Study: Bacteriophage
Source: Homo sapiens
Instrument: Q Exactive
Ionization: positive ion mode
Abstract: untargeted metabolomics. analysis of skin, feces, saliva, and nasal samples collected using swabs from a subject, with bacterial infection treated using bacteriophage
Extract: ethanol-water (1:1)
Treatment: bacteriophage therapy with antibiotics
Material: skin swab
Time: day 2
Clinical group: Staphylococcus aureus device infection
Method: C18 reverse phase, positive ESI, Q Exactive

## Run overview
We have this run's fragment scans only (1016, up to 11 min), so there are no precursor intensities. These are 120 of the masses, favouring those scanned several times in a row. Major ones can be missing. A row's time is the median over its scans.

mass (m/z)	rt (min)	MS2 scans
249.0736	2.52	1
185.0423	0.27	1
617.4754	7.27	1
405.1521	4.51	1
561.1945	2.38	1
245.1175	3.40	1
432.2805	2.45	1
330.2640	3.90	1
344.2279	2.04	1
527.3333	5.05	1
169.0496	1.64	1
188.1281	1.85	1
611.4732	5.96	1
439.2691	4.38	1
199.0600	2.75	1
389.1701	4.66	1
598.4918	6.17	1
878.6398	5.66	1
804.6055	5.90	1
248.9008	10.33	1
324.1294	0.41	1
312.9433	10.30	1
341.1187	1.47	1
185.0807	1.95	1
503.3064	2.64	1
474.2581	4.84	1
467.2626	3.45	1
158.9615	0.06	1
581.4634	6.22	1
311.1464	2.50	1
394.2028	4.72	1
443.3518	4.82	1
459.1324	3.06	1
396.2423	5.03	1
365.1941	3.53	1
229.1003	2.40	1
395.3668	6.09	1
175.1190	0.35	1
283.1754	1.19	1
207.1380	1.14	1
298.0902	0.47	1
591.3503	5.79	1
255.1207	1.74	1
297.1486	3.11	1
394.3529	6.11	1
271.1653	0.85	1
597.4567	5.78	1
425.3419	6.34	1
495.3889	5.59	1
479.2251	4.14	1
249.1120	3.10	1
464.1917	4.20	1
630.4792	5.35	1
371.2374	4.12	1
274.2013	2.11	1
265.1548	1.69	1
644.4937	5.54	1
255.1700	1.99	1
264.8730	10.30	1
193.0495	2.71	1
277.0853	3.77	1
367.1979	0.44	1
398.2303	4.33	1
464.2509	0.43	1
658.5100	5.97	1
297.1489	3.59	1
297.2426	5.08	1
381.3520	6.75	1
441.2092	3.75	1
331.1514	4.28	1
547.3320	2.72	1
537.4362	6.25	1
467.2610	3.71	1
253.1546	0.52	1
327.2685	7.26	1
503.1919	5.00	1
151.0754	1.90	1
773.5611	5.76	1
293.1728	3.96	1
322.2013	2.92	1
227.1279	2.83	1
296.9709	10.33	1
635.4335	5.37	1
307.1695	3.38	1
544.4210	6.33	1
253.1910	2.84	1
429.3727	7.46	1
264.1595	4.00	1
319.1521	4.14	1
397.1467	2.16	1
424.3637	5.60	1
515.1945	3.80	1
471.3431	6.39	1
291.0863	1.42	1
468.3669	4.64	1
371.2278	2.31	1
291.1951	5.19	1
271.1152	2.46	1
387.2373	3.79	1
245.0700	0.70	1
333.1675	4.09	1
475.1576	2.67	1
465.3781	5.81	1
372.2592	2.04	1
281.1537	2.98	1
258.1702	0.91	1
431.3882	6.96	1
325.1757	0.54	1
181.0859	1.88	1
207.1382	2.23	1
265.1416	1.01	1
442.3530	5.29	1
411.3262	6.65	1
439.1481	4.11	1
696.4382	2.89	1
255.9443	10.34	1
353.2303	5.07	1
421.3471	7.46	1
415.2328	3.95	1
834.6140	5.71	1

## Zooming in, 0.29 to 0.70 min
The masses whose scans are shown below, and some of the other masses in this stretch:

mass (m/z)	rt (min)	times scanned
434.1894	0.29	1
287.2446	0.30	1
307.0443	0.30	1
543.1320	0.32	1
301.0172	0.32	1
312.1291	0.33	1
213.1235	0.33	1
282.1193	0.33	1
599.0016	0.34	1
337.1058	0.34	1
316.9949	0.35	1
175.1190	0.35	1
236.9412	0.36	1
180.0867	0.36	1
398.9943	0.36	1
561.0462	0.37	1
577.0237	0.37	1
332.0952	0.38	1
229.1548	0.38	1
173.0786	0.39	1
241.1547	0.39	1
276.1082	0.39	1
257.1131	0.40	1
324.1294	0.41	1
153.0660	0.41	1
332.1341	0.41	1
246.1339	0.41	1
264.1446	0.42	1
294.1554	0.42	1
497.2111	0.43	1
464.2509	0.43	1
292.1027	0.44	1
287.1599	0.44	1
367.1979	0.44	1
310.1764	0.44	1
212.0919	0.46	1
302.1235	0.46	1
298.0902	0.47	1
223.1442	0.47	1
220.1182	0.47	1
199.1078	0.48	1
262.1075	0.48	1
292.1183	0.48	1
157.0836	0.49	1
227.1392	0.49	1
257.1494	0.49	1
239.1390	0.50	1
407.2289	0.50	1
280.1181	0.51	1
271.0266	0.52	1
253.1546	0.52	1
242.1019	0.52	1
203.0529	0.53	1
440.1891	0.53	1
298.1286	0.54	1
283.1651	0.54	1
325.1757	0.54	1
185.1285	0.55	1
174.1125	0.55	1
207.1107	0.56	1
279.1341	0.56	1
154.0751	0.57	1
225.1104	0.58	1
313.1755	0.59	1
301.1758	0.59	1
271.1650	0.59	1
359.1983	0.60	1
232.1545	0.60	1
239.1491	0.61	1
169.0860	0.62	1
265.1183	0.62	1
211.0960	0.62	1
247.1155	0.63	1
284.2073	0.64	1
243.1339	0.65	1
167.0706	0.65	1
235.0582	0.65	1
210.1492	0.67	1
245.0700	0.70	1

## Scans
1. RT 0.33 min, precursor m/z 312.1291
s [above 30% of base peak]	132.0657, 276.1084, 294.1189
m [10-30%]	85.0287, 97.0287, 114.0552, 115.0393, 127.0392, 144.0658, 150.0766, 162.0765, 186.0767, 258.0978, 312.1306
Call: Ion C11H22NO9+, likely [M+H]+ of C11H21NO9; structure open. Estimated probability 0.96.
Annotated peaks:
  85.0287 C4H5O2+
  97.0287 C5H5O2+
  114.0552 C5H8NO2+
  115.0393 C5H7O3+
  127.0392 C6H7O3+
  132.0657 C5H10NO3+
  144.0658 C6H10NO3+
  150.0766 C5H12NO4+
  162.0765 C6H12NO4+
  186.0767 C8H12NO4+
  258.0978 C11H16NO6+ loss of 3 H2O
  276.1084 C11H18NO7+ loss of 2 H2O
  294.1189 C11H20NO8+ loss of H2O
  312.1306 precursor

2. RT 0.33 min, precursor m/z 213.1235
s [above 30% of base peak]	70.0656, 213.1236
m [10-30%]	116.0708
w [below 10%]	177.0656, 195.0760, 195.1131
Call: Likely Pro-Pro, O=C(O)C1CCCN1C(=O)C1CCCN1 or a close isomer (C10H16N2O3, [M+H]+). Estimated probability 0.71.
Annotated peaks:
  70.0656 C4H8N+
  116.0708 C5H10NO2+ loss of C5H7NO
  195.1131 C10H15N2O2+ loss of H2O
  213.1236 precursor

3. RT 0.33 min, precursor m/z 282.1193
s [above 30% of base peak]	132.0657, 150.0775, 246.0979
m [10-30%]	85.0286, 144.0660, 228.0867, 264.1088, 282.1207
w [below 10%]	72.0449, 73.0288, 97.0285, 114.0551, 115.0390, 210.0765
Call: Ion formula probably C10H20NO8+. Estimated probability 0.76.
Annotated peaks:
  72.0449 C3H6NO+
  73.0288 C3H5O2+
  85.0286 C4H5O2+
  97.0285 C5H5O2+
  114.0551 C5H8NO2+
  115.0390 C5H7O3+
  132.0657 C5H10NO3+
  144.0660 C6H10NO3+
  210.0765 C10H12NO4+
  228.0867 C10H14NO5+ loss of 3 H2O
  246.0979 C10H16NO6+ loss of 2 H2O
  264.1088 C10H18NO7+ loss of H2O
  282.1207 precursor

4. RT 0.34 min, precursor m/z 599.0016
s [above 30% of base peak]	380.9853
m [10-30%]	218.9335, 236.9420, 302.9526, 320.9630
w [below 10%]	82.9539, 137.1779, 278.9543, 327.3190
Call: Reads as inorganic or metal-containing ion. Estimated probability 0.80.

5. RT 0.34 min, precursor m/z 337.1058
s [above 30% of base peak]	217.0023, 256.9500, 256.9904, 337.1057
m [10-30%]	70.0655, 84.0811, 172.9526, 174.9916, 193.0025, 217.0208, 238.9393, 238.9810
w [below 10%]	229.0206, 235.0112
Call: Small ions: 84.0811 C5H10N+, 70.0655 C4H8N+.

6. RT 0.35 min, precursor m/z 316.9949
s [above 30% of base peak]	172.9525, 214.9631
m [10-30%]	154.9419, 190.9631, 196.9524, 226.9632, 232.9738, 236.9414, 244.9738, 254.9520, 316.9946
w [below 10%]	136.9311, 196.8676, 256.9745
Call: Reads as inorganic or metal-containing ion. Estimated probability 0.80.

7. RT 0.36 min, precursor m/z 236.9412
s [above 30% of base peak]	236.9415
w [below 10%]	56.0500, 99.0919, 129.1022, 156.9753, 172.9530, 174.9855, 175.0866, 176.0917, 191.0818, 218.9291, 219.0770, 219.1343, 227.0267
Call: Losses from the precursor: HPO3 to 156.9753.

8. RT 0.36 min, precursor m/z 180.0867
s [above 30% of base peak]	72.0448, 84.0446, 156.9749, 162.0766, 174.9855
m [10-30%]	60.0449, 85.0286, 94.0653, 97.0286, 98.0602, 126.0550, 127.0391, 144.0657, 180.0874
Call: Ion C6H14NO5+, likely [M+H]+ of C6H13NO5; structure open. Estimated probability 0.90.
Chance of each structure for C6H13NO5 [M+H]+:
  Glucosamine, NC1C(O)OC(CO)C(O)C1O, p=0.26
  2-amino-3,4,5,6-tetrahydroxyhexanal, NC(C=O)C(O)C(O)C(O)CO, p=0.07
  Nojirimycin, OCC1NC(O)C(O)C(O)C1O, p=0.07
  3-amino-3-deoxy-glucopyranose, NC1C(O)C(O)OC(CO)C1O, p=0.06
  Kanosamine, NC(C(O)C=O)C(O)C(O)CO, p=0.04
  not listed, p=0.50
Annotated peaks:
  60.0449 C2H6NO+
  72.0448 C3H6NO+
  84.0446 C4H6NO+
  85.0286 C4H5O2+
  97.0286 C5H5O2+
  98.0602 C5H8NO+
  126.0550 C6H8NO2+ loss of 3 H2O
  127.0391 C6H7O3+ loss of 2 H2O + NH3
  144.0657 C6H10NO3+ loss of 2 H2O
  162.0766 C6H12NO4+ loss of H2O
  180.0874 precursor

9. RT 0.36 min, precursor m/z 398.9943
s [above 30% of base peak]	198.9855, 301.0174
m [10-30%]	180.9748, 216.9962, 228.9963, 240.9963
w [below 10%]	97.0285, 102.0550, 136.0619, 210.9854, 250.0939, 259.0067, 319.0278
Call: Losses from the precursor: H3PO4 to 301.0174. Small ions: 136.0619 C5H6N5+, 97.0285 C5H5O2+.

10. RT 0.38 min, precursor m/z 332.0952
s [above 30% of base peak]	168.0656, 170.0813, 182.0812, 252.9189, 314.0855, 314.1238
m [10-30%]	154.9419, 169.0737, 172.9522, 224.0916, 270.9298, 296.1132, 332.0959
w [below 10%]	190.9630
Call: Ion formula probably C11H19NNaO9+. Another ion of the same compound would help confirm this. Much of the strong signal is not assigned to this ion.

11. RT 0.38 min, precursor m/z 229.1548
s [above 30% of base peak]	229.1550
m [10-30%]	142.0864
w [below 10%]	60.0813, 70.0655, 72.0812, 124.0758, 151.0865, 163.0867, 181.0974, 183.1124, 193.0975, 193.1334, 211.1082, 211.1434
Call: Ion C11H21N2O3+, likely [M+H]+ of C11H20N2O3; structure open. Estimated probability 0.75.
Annotated peaks:
  60.0813 C3H10N+
  70.0655 C4H8N+
  72.0812 C4H10N+
  124.0758 C7H10NO+
  142.0864 C7H12NO2+ loss of C4H9NO
  151.0865 C8H11N2O+
  163.0867 C9H11N2O+
  181.0974 C9H13N2O2+
  183.1124 C9H15N2O2+ loss of C2H6O
  193.1334 C11H17N2O+ loss of 2 H2O
  211.1434 C11H19N2O2+ loss of H2O
  229.1550 precursor

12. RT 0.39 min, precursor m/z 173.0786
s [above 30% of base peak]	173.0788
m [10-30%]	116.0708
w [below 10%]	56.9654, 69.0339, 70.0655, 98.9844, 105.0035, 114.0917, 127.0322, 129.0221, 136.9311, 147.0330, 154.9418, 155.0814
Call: Small ions: 116.0708 C5H10NO2+, 70.0655 C4H8N+.

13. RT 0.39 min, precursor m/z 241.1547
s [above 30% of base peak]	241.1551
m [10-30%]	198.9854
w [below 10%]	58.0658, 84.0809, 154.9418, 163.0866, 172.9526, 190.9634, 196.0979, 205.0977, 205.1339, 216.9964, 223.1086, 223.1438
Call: Ion formula probably C12H21N2O3+.

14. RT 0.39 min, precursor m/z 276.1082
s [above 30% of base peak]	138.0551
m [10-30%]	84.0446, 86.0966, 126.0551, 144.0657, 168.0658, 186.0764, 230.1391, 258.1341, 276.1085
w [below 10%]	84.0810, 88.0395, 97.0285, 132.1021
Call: Elutes with scan 1, and the two masses fit one molecule, C11H21NO9, as [M+H]+ there and [M+H-2H2O]+ here. The ion is then C11H18NO7+.
Annotated peaks:
  84.0446 C4H6NO+
  84.0810 C5H10N+
  86.0966 C5H12N+
  88.0395 C3H6NO2+
  97.0285 C5H5O2+
  126.0551 C6H8NO2+
  132.1021 C6H14NO2+
  138.0551 C7H8NO2+
  144.0657 C6H10NO3+
  168.0658 C8H10NO3+
  186.0764 C8H12NO4+ loss of C3H6O3
  276.1085 precursor

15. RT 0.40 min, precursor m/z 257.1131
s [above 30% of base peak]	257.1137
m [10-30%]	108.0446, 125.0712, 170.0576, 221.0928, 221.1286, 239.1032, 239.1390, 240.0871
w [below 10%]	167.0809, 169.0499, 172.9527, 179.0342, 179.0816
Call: Ion C11H17N2O5+, likely [M+H]+ of C11H16N2O5; structure open. Estimated probability 0.84.
Chance of each structure for C11H16N2O5 [M+H]+:
  1-(beta-Ribofuranosyl)-1,4-dihydronicotinamide, NC(=O)C1=CN(C2OC(CO)C(O)C2O)C=CC1, p=0.44
  NC(=O)C1=CN(C2(O)COC(CO)C2O)C=CC1, p=0.04
  O=C(NC1OC(CO)C(O)C1O)C1C=NC=CC1, p=0.04
  not listed, p=0.48
Annotated peaks:
  108.0446 C6H6NO+
  125.0712 C6H9N2O+
  167.0809 C8H11N2O2+ loss of C3H6O3
  169.0499 C8H9O4+ loss of C3H8N2O
  170.0576 C8H10O4+•
  179.0342 C9H7O4+
  179.0816 C9H11N2O2+ loss of C2H6O3
  221.0928 C11H13N2O3+ loss of 2 H2O
  239.1032 C11H15N2O4+ loss of H2O
  240.0871 C11H14NO5+ loss of NH3
  257.1137 precursor

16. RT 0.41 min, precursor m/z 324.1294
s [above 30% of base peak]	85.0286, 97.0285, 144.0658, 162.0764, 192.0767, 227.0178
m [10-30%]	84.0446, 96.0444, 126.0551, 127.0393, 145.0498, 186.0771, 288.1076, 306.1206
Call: The ion is C12H22NO9+. Estimated probability 1.00.
Annotated peaks:
  84.0446 C4H6NO+
  85.0286 C4H5O2+
  96.0444 C5H6NO+
  97.0285 C5H5O2+
  126.0551 C6H8NO2+
  127.0393 C6H7O3+
  144.0658 C6H10NO3+
  145.0498 C6H9O4+
  162.0764 C6H12NO4+
  186.0771 C8H12NO4+
  288.1076 C12H18NO7+ loss of 2 H2O

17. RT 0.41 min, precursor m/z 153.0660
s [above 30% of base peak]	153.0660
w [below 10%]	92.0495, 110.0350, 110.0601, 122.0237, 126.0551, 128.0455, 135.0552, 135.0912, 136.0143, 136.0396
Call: The ion is C7H9N2O2+. Estimated probability 1.00.
Annotated peaks:
  92.0495 C6H6N+ loss of CH3NO2
  110.0601 C6H8NO+ loss of HNCO
  122.0237 C6H4NO2+ loss of CH5N
  126.0551 C6H8NO2+ loss of HCN
  135.0552 C7H7N2O+ loss of H2O
  136.0396 C7H6NO2+ loss of NH3
  153.0660 precursor

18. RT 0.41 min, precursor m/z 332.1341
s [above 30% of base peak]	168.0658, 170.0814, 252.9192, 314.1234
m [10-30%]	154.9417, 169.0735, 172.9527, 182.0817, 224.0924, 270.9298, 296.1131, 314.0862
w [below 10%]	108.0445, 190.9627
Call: Ion C14H22NO8+, likely [M+H]+ of C14H21NO8; structure open. Estimated probability 0.99.
Annotated peaks:
  108.0445 C6H6NO+
  168.0658 C8H10NO3+
  169.0735 C8H11NO3+•
  170.0814 C8H12NO3+
  182.0817 C9H12NO3+
  224.0924 C11H14NO4+
  296.1131 C14H18NO6+ loss of 2 H2O
  314.1234 C14H20NO7+ loss of H2O

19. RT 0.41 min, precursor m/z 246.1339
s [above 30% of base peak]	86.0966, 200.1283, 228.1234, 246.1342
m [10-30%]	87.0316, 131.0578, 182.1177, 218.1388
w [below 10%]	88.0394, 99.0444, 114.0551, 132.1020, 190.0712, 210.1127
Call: The ion is C11H20NO5+. Estimated probability 1.00.
Annotated peaks:
  86.0966 C5H12N+
  88.0394 C3H6NO2+
  99.0444 C5H7O2+
  114.0551 C5H8NO2+
  132.1020 C6H14NO2+
  182.1177 C10H16NO2+ loss of CH2O2 + H2O
  190.0712 C7H12NO5+ loss of C4H8
  200.1283 C10H18NO3+ loss of CH2O2
  210.1127 C11H16NO3+ loss of 2 H2O
  218.1388 C10H20NO4+ loss of CO
  228.1234 C11H18NO4+ loss of H2O
  246.1342 precursor

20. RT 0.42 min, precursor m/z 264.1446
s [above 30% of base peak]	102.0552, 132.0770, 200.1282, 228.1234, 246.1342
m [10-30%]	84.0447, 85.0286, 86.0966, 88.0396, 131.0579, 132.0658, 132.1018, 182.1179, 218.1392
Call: Ion C11H22NO6+, likely [M+H]+ of C11H21NO6; structure open. Estimated probability 0.94. Likely class: Carboxylic acids and derivatives.
Chance of each structure for C11H21NO6 [M+H]+:
  CC(C)CC(NCC(=O)C(O)C(O)CO)C(=O)O, p=0.42
  CC(C)CC(NCC1(O)OCC(O)C1O)C(=O)O (in silico), p=0.06
  CCC(C)C(NCC(=O)C(O)C(O)CO)C(=O)O, p=0.04
  not listed, p=0.48
Annotated peaks:
  84.0447 C4H6NO+
  85.0286 C4H5O2+
  86.0966 C5H12N+
  88.0396 C3H6NO2+
  102.0552 C4H8NO2+
  132.0658 C5H10NO3+
  132.1018 C6H14NO2+
  182.1179 C10H16NO2+
  200.1282 C10H18NO3+ loss of CH2O2 + H2O
  218.1392 C10H20NO4+ loss of CH2O2
  228.1234 C11H18NO4+ loss of 2 H2O
  246.1342 C11H20NO5+ loss of H2O

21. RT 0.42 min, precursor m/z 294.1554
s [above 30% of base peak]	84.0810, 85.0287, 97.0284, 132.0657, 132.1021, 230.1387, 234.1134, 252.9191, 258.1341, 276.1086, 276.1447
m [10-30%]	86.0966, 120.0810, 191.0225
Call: Ion C12H24NO7+, likely [M+H]+ of C12H23NO7; structure open. A better scan would help confirm this. Estimated probability 0.78.
Annotated peaks:
  84.0810 C5H10N+
  85.0287 C4H5O2+
  86.0966 C5H12N+
  97.0284 C5H5O2+
  120.0810 C8H10N+
  132.0657 C5H10NO3+
  132.1021 C6H14NO2+
  230.1387 C11H20NO4+ loss of CH2O2 + H2O
  258.1341 C12H20NO5+ loss of 2 H2O
  276.1447 C12H22NO6+ loss of H2O

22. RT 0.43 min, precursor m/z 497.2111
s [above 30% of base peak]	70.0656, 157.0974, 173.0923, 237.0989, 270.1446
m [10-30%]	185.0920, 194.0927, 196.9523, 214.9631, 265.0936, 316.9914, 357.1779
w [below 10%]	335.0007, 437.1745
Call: Small ions: 173.0923 C7H13N2O3+, 157.0974 C7H13N2O2+, 70.0656 C4H8N+.

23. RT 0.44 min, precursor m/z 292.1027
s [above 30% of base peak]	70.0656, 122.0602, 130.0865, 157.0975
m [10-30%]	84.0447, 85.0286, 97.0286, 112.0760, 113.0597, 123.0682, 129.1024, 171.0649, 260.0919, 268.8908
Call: Ion formula probably C11H18NO8+. Estimated probability 0.82.
Annotated peaks:
  70.0656 C4H8N+
  84.0447 C4H6NO+
  85.0286 C4H5O2+
  97.0286 C5H5O2+
  112.0760 C6H10NO+
  113.0597 C6H9O2+
  122.0602 C7H8NO+
  123.0682 C7H9NO+•
  130.0865 C6H12NO2+
  171.0649 C8H11O4+

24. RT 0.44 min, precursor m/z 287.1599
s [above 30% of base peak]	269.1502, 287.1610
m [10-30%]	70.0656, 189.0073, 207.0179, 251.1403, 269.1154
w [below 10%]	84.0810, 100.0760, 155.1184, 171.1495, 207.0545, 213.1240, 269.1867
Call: Ion formula probably C13H23N2O5+. Estimated probability 0.55.
Annotated peaks:
  70.0656 C4H8N+
  84.0810 C5H10N+
  100.0760 C5H10NO+
  155.1184 C8H15N2O+
  171.1495 C9H19N2O+
  213.1240 C10H17N2O3+ loss of C3H6O2
  269.1502 C13H21N2O4+ loss of H2O
  287.1610 precursor

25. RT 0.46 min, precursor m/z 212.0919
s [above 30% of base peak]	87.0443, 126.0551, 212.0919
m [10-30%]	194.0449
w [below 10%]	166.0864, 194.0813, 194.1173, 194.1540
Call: Ion C10H14NO4+, likely [M+H]+ of C10H13NO4; structure open. Estimated probability 0.90.
Chance of each structure for C10H13NO4 [M+H]+:
  4-(3-hydroxy-2-methyl-4-oxo-1-pyridinyl)butanoic acid, Cc1c(O)c(=O)ccn1CCCC(=O)O, p=0.12
  4-[5-hydroxy-2-(hydroxymethyl)pyridin-1-ium-1-yl]butanoate, O=C([O-])CCC[n+]1cc(O)ccc1CO, p=0.04
  not listed, p=0.84
Annotated peaks:
  87.0443 C4H7O2+
  126.0551 C6H8NO2+ loss of C4H6O2
  166.0864 C9H12NO2+ loss of CH2O2
  194.0813 C10H12NO3+ loss of H2O
  212.0919 precursor

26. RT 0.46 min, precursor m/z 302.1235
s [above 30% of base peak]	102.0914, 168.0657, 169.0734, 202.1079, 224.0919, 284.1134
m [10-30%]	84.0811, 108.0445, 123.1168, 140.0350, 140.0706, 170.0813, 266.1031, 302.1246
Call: Ion C13H20NO7+, likely [M+H]+ of C13H19NO7; structure open. Estimated probability 0.90.
Annotated peaks:
  84.0811 C5H10N+
  102.0914 C5H12NO+
  108.0445 C6H6NO+
  123.1168 C9H15+
  140.0350 C6H6NO3+
  140.0706 C7H10NO2+
  168.0657 C8H10NO3+
  169.0734 C8H11NO3+•
  170.0813 C8H12NO3+
  202.1079 C9H16NO4+
  224.0919 C11H14NO4+ loss of C2H6O3
  266.1031 C13H16NO5+ loss of 2 H2O
  284.1134 C13H18NO6+ loss of H2O
  302.1246 precursor

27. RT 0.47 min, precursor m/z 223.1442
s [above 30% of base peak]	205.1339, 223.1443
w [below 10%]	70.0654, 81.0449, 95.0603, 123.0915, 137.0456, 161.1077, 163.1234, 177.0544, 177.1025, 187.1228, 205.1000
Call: The ion is C12H19N2O2+. Estimated probability 0.98.
Annotated peaks:
  70.0654 C4H8N+
  81.0449 C4H5N2+
  95.0603 C5H7N2+
  123.0915 C7H11N2+
  161.1077 C10H13N2+ loss of C2H6O2
  163.1234 C10H15N2+ loss of C2H4O2
  177.1025 C10H13N2O+ loss of C2H6O
  187.1228 C12H15N2+ loss of 2 H2O
  205.1339 C12H17N2O+ loss of H2O
  223.1443 precursor

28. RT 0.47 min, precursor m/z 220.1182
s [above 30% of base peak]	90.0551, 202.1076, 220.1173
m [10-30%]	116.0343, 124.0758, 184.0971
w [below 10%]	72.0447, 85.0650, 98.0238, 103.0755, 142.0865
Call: Level 2: pantothenic acid | C9H17NO5 | [M+H]+ | CC(C)(CO)C(O)C(=O)NCCC(=O)O.
Annotated peaks:
  72.0447 C3H6NO+
  85.0650 C5H9O+
  90.0551 C3H8NO2+
  98.0238 C4H4NO2+
  103.0755 C5H11O2+ (*C(O)C(C)(C)CO)
  116.0343 C4H6NO3+ (*C(=O)NCCC(=O)O)
  124.0758 C7H10NO+
  142.0865 C7H12NO2+ loss of C2H6O3
  184.0971 C9H14NO3+ loss of 2 H2O
  202.1076 C9H16NO4+ loss of H2O
  220.1173 precursor

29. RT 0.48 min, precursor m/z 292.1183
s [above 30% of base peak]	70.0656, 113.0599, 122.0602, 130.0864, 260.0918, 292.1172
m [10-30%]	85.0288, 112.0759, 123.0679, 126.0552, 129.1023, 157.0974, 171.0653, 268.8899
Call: The ion is C15H18NO5+. Estimated probability 0.92.
Annotated peaks:
  70.0656 C4H8N+
  85.0288 C4H5O2+
  112.0759 C6H10NO+
  113.0599 C6H9O2+
  122.0602 C7H8NO+
  123.0679 C7H9NO+•
  126.0552 C6H8NO2+
  130.0864 C6H12NO2+
  171.0653 C8H11O4+
  260.0918 C14H14NO4+ loss of CH4O
  292.1172 precursor

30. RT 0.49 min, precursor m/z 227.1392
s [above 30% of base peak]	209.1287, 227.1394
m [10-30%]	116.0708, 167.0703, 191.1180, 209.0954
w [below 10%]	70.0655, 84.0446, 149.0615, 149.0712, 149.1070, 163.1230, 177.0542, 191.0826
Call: Ion C11H19N2O3+, likely [M+H]+ of C11H18N2O3; structure open. Estimated probability 0.82.
Annotated peaks:
  70.0655 C4H8N+
  84.0446 C4H6NO+
  116.0708 C5H10NO2+
  149.0712 C8H9N2O+
  149.1070 C9H13N2+ loss of C2H6O3
  163.1230 C10H15N2+ loss of CH2O2 + H2O
  167.0703 C9H11O3+ loss of C2H8N2
  191.1180 C11H15N2O+ loss of 2 H2O
  209.1287 C11H17N2O2+ loss of H2O
  227.1394 precursor

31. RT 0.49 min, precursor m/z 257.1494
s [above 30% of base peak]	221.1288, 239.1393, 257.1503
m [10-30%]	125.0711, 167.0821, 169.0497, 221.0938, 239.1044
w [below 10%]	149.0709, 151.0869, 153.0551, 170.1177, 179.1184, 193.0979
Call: Ion formula probably C12H21N2O4+. Estimated probability 0.53.
Annotated peaks:
  125.0711 C6H9N2O+
  151.0869 C8H11N2O+
  153.0551 C8H9O3+
  167.0821 C8H11N2O2+ loss of C4H10O2
  169.0497 C8H9O4+ loss of C4H12N2
  170.1177 C9H16NO2+ loss of C3H5NO2
  179.1184 C10H15N2O+ loss of C2H6O3
  193.0979 C10H13N2O2+
  221.1288 C12H17N2O2+ loss of 2 H2O
  239.1393 C12H19N2O3+ loss of H2O
  257.1503 precursor

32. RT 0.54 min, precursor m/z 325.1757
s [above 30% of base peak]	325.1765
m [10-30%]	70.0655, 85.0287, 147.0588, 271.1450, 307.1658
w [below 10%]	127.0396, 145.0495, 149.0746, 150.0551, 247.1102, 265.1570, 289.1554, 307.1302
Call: Ion formula probably C16H25N2O5+. This spectrum alone may not be enough to confirm it. Estimated probability 0.65.
Annotated peaks:
  70.0655 C4H8N+
  85.0287 C4H5O2+
  127.0396 C6H7O3+
  145.0495 C6H9O4+
  150.0551 C8H8NO2+
  271.1450 C16H19N2O2+ loss of 3 H2O
  289.1554 C16H21N2O3+ loss of 2 H2O
  307.1658 C16H23N2O4+ loss of H2O
  325.1765 precursor

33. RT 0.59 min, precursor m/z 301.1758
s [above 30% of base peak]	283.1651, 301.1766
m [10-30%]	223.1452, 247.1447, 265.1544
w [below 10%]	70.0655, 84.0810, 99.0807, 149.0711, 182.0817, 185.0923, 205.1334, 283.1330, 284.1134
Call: Ion C14H25N2O5+, likely [M+H]+ of C14H24N2O5; structure open. Estimated probability 0.82.
Chance of each structure for C14H24N2O5 [M+H]+:
  CCC(C)C(O)C(O)c1cnc(CC(O)C(O)CO)cn1, p=0.07
  CCC(O)C(C)C(O)c1cnc(CC(O)C(O)CO)cn1, p=0.04
  CC12CN3CC(C)(CN(C1)C3C(O)C(O)C(O)CO)C2=O, p=0.04
  not listed, p=0.85
Annotated peaks:
  70.0655 C4H8N+
  84.0810 C5H10N+
  99.0807 C6H11O+
  149.0711 C8H9N2O+
  182.0817 C9H12NO3+
  185.0923 C8H13N2O3+
  205.1334 C12H17N2O+
  223.1452 C12H19N2O2+ loss of C2H6O3
  247.1447 C14H19N2O2+ loss of 3 H2O
  265.1544 C14H21N2O3+ loss of 2 H2O
  283.1651 C14H23N2O4+ loss of H2O
  301.1766 precursor

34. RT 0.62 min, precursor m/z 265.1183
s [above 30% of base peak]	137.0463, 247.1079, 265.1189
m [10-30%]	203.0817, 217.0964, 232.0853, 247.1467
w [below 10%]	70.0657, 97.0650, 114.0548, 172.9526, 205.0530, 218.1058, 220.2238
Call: Ion C13H17N2O4+, likely [M+H]+ of C13H16N2O4; structure open. Estimated probability 0.74.
Annotated peaks:
  70.0657 C4H8N+
  97.0650 C6H9O+
  114.0548 C5H8NO2+
  137.0463 C7H7NO2+•
  203.0817 C11H11N2O2+ loss of C2H6O2
  217.0964 C12H13N2O2+ loss of CH4O2
  232.0853 C12H12N2O3+•
  247.1079 C13H15N2O3+ loss of H2O
  265.1189 precursor

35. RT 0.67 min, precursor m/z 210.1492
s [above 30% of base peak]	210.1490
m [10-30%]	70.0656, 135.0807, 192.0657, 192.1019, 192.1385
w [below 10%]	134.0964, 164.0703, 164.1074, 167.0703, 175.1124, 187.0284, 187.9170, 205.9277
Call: Ion C12H20NO2+, likely [M+H]+ of C12H19NO2; structure open.

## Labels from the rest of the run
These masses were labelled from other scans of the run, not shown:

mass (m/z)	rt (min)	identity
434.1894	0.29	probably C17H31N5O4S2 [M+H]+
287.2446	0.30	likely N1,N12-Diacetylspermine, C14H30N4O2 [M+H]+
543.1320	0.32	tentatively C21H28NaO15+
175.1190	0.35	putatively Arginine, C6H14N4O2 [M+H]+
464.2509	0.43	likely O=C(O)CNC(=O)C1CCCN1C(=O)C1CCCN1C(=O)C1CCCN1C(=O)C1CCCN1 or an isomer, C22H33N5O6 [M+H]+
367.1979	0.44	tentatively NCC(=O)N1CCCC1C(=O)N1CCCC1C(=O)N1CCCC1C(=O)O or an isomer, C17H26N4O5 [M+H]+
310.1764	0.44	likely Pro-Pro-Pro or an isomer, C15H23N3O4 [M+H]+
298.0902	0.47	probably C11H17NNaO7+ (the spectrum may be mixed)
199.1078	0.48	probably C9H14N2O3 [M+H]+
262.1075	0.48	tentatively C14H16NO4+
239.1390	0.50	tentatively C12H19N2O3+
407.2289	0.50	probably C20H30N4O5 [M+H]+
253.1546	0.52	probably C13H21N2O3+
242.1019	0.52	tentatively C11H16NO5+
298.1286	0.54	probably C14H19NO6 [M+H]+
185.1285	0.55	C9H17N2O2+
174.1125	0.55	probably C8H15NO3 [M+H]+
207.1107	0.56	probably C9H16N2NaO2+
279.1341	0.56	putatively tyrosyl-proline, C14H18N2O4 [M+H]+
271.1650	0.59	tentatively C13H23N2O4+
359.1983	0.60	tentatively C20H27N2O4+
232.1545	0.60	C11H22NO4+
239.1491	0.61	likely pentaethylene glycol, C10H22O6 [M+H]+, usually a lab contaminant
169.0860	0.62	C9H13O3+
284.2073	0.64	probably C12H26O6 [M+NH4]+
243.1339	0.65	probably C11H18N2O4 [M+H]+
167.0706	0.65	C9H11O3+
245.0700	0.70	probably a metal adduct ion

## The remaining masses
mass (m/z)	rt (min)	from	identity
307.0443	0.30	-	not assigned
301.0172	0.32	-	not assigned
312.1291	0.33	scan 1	probably C11H21NO9 [M+H]+
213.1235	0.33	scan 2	likely Pro-Pro or an isomer, C10H16N2O3 [M+H]+
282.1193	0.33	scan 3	tentatively C10H20NO8+
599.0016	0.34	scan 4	probably an inorganic or metal-containing ion
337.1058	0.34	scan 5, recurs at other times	not assigned (perhaps background, or a peak's tail)
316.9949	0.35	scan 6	probably an inorganic or metal-containing ion
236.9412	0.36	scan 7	not assigned
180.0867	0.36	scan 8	probably C6H13NO5 [M+H]+
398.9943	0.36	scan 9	not assigned
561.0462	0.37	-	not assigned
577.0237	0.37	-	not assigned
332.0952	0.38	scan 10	tentatively C11H19NNaO9+ (the spectrum may be mixed)
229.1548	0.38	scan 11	probably C11H20N2O3 [M+H]+
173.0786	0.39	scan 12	not assigned
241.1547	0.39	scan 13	tentatively C12H21N2O3+
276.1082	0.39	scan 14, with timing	probably [M+H-2H2O]+ of the molecule that gives 312.1291 (C11H21NO9)
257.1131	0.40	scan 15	probably C11H16N2O5 [M+H]+
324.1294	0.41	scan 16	C12H22NO9+
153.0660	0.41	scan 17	C7H9N2O2+
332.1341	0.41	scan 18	probably C14H21NO8 [M+H]+
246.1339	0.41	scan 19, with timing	probably [M+H-H2O]+ of the molecule that gives 264.1446 (C11H21NO6)
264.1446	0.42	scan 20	probably C11H21NO6 [M+H]+
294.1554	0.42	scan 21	probably C12H23NO7 [M+H]+
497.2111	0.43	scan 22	not assigned
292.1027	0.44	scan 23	tentatively C11H18NO8+
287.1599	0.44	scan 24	tentatively C13H23N2O5+
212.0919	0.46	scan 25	probably C10H13NO4 [M+H]+
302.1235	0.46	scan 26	probably C13H19NO7 [M+H]+
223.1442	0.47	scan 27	C12H19N2O2+
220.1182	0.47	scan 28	putatively pantothenic acid, C9H17NO5 [M+H]+
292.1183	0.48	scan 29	C15H18NO5+
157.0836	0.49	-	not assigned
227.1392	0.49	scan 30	probably C11H18N2O3 [M+H]+
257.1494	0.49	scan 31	tentatively C12H21N2O4+
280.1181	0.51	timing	probably [M+H-H2O]+ of the molecule that gives 298.1286 (C14H19NO6)
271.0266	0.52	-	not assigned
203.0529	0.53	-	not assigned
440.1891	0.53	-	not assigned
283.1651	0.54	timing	probably [M+H-H2O]+ of the molecule that gives 301.1758 (C14H24N2O5)
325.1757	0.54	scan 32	tentatively C16H25N2O5+
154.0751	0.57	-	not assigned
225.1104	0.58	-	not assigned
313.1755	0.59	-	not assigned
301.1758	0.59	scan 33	probably C14H24N2O5 [M+H]+
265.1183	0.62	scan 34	probably C13H16N2O4 [M+H]+
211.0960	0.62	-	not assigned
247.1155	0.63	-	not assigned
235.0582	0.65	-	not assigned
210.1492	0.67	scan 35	probably C12H19NO2 [M+H]+

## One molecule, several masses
- At 0.33 min, 2 masses probably come from one molecule, C11H21NO9: 312.1291 [M+H]+ and 276.1082 [M+H-2H2O]+.
- At 0.42 min, 2 masses probably come from one molecule, C11H21NO6: 264.1446 [M+H]+ and 246.1339 [M+H-H2O]+.
- At 0.54 min, 2 masses probably come from one molecule, C14H19NO6: 298.1286 [M+H]+ and 280.1181 [M+H-H2O]+.
- At 0.59 min, 2 masses probably come from one molecule, C14H24N2O5: 301.1758 [M+H]+ and 283.1651 [M+H-H2O]+.